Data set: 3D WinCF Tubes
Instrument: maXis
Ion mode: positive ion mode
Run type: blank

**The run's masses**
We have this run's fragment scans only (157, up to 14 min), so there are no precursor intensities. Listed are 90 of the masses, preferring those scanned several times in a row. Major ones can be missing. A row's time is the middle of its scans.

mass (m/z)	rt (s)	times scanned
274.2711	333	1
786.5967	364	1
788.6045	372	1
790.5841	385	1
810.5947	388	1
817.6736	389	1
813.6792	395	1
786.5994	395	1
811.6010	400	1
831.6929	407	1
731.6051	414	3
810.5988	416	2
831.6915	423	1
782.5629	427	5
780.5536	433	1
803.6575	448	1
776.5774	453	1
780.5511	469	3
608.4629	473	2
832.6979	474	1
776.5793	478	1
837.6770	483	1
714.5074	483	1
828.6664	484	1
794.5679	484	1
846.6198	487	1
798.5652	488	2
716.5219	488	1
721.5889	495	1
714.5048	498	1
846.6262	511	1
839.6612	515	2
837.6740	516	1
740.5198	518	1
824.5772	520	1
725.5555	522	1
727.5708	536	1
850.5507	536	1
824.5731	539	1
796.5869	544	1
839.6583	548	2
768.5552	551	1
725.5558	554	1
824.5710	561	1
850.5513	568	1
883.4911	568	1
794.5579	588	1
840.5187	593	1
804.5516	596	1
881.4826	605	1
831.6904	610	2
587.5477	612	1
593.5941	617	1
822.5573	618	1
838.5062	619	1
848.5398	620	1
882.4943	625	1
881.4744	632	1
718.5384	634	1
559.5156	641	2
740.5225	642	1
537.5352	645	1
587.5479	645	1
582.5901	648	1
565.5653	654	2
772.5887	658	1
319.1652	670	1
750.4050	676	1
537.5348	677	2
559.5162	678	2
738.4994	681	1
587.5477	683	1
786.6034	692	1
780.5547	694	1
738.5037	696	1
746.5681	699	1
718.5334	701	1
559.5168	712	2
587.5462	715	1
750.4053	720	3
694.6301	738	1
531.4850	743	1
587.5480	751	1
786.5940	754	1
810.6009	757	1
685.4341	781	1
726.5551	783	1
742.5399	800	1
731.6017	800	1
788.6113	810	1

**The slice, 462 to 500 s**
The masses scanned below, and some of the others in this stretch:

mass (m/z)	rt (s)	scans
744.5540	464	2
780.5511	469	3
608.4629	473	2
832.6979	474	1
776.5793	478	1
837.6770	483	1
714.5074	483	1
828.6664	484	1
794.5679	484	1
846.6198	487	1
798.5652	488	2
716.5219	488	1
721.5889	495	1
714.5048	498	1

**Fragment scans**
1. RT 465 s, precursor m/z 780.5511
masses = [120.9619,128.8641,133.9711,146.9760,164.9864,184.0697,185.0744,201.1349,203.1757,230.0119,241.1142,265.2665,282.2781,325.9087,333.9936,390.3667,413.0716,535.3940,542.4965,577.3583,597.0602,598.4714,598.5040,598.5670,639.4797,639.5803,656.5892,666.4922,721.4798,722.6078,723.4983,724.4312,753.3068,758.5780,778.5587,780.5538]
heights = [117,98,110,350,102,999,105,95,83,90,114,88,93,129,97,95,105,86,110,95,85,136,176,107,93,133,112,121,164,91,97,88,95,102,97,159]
Tentative composition C44H79NO8P+.

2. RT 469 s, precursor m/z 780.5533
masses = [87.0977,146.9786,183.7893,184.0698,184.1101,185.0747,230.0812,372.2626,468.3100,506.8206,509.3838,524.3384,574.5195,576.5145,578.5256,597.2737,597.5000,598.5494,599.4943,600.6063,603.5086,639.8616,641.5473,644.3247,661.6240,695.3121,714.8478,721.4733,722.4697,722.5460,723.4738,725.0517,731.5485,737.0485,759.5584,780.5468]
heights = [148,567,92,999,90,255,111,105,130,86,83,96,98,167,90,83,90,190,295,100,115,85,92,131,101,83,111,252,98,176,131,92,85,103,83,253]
Tentative composition C44H79NO8P+.

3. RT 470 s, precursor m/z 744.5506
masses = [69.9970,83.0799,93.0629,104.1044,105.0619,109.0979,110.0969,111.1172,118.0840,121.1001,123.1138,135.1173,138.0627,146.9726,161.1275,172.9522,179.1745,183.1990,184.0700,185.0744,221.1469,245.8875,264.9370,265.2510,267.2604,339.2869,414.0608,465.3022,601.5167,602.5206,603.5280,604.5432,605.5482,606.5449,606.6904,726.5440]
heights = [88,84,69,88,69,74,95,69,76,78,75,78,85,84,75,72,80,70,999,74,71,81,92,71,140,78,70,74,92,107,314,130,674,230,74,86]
Ion formula C41H79NO8P+; adduct and structure open. Class: Glycerophospholipids.
Assigned peaks:
m/z 726.5440 C41H77NO7P+ (loss of H2O)
m/z 606.5449 C38H72NO4+
m/z 605.5482 C39H73O4+
m/z 604.5432 C35H75NO4P+
m/z 602.5206 C35H73NO4P+
m/z 601.5167 C39H69O4+
m/z 339.2869 C21H39O3+
m/z 265.2510 C18H33O+
m/z 135.1173 C10H15+
m/z 121.1001 C9H13+
m/z 111.1172 C8H15+
m/z 110.0969 C7H12N+

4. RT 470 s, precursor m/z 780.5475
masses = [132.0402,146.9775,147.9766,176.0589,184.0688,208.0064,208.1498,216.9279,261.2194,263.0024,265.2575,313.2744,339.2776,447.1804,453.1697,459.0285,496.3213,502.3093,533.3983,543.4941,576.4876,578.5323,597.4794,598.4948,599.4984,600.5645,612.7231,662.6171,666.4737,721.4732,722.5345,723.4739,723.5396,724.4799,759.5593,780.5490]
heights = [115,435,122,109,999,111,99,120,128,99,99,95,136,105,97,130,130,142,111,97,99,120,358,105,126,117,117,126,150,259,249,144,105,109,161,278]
Tentative composition C44H79NO8P+. This scan alone may not settle the call. Much of the strong signal is not assigned to this ion.

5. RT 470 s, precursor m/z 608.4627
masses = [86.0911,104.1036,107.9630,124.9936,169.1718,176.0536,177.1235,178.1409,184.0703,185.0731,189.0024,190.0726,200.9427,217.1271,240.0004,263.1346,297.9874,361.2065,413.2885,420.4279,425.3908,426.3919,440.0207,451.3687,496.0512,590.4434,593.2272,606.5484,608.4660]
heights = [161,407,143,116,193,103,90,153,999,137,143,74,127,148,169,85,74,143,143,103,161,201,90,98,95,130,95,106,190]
Ion formula C32H67NO7P+; adduct and structure open.

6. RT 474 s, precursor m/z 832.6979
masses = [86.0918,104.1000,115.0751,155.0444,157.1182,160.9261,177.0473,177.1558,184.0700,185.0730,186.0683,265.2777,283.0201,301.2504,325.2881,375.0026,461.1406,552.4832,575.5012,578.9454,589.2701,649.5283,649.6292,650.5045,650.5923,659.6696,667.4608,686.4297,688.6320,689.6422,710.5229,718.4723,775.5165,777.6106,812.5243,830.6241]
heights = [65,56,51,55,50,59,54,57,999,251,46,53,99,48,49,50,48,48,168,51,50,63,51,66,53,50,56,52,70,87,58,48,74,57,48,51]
Tentative composition C47H96N2O7P+. What was isolated is the M+1 isotope of that ion.

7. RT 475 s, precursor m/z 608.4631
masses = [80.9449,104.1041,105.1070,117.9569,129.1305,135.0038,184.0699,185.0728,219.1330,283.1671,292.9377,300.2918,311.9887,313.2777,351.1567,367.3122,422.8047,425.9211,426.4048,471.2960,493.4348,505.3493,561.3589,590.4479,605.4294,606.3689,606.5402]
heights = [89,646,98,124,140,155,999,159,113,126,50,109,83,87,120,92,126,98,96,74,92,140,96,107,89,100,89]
Ion formula C32H67NO7P+; adduct and structure open.

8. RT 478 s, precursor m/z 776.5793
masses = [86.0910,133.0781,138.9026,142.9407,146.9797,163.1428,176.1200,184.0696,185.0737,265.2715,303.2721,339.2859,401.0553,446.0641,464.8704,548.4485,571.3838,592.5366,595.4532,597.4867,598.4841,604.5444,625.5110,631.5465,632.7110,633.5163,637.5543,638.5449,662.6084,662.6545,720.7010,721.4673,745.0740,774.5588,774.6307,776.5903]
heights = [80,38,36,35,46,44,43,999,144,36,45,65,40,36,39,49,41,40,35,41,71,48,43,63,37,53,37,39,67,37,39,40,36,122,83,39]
Tentative composition C42H83NO9P+.

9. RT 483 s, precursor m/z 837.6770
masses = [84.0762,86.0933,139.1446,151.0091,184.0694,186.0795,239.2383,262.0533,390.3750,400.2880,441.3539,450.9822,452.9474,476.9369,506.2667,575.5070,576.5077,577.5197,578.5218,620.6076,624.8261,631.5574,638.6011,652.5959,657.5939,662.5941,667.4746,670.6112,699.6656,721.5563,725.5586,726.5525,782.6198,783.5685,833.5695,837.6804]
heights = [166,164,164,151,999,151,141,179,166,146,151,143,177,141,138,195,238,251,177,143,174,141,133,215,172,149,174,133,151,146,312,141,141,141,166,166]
Tentative composition C47H95N2NaO6P+. Another ion of the same compound would help confirm this.

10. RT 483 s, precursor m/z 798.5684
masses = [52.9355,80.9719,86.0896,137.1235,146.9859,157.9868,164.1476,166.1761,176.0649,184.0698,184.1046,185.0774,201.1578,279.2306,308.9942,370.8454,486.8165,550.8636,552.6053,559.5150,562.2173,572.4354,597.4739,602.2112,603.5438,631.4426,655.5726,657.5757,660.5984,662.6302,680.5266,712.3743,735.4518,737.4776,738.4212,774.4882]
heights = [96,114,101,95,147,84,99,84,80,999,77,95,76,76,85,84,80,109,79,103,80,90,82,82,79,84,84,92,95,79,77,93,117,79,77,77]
Tentative composition C44H81NO9P+. This scan alone may not settle the call.

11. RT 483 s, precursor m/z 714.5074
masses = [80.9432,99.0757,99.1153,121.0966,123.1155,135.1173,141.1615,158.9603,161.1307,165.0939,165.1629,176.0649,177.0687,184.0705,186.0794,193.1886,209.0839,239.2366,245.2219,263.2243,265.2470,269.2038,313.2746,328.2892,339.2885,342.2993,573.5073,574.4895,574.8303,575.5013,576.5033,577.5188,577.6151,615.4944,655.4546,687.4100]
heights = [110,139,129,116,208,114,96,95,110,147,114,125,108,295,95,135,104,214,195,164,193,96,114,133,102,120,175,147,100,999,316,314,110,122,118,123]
Tentative composition C39H73NO8P+.
Assigned peaks:
m/z 615.4944 C39H67O5+
m/z 577.5188 C37H69O4+
m/z 575.5013 C37H67O4+
m/z 574.4895 C33H69NO4P+
m/z 342.2993 C20H40NO3+
m/z 339.2885 C21H39O3+
m/z 313.2746 C19H37O3+
m/z 239.2366 C16H31O+
m/z 177.0687 C14H9+
m/z 165.1629 C12H21+
m/z 161.1307 C12H17+
m/z 135.1173 C10H15+
m/z 123.1155 C9H15+
m/z 99.1153 C7H15+

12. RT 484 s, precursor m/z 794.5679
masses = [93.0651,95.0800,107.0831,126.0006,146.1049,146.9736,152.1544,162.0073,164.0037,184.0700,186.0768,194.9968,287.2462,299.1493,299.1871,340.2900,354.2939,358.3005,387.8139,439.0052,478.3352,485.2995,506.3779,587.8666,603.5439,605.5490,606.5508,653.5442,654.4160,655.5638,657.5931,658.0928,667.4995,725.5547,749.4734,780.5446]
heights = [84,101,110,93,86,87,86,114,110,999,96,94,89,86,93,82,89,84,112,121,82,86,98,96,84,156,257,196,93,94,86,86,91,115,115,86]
Tentative composition C45H81NO8P+.

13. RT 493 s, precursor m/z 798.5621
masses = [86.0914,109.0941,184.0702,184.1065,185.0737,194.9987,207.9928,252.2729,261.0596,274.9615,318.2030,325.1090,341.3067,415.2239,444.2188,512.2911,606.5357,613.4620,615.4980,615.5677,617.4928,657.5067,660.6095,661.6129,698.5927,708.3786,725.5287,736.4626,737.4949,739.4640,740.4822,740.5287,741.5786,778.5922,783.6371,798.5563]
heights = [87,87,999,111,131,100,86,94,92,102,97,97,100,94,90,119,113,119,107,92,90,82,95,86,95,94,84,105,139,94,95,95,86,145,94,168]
Tentative composition C44H81NO9P+.

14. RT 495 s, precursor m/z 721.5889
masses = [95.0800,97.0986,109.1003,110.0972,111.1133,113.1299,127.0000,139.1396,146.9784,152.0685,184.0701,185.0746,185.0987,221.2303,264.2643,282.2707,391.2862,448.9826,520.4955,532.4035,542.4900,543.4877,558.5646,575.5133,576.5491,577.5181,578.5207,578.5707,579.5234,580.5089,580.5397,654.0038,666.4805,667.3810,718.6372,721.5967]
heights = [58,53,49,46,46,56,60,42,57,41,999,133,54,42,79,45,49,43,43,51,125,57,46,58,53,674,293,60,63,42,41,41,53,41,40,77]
Tentative composition C40H83NO7P+. What was isolated is the M+1 isotope of that ion.

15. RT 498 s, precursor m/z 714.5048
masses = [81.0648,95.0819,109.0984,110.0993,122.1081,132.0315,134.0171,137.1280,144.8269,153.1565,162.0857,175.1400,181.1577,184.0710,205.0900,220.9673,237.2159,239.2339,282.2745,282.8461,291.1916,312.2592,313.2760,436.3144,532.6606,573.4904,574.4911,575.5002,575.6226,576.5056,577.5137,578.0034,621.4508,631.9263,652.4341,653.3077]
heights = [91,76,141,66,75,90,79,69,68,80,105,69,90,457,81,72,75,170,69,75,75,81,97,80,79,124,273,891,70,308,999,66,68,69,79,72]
Tentative composition C39H73NO8P+. Class: Glycerophospholipids.
Assigned peaks:
m/z 652.4341 C36H63NO7P+
m/z 621.4508 C33H66O8P+ (loss of C6H7N)
m/z 575.5002 C37H67O4+
m/z 574.4911 C33H69NO4P+
m/z 573.4904 C37H65O4+
m/z 436.3144 C22H47NO5P+
m/z 181.1577 C12H21O+

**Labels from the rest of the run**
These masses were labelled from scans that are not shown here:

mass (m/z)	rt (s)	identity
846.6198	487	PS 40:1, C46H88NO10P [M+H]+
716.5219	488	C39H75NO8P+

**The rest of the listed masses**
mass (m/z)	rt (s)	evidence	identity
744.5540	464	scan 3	C41H79NO8P+
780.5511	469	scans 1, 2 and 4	tentatively C44H79NO8P+
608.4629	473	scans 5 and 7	probably C32H67NO7P+
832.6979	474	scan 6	perhaps an isotope peak of C47H96N2O7P+
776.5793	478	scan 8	tentatively C42H83NO9P+
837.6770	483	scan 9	tentatively C47H95N2NaO6P+
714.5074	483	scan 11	tentatively C39H73NO8P+
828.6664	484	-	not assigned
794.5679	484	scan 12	tentatively C45H81NO8P+
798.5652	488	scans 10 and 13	tentatively C44H81NO9P+
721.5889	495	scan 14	perhaps an isotope peak of C40H83NO7P+
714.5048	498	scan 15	tentatively C39H73NO8P+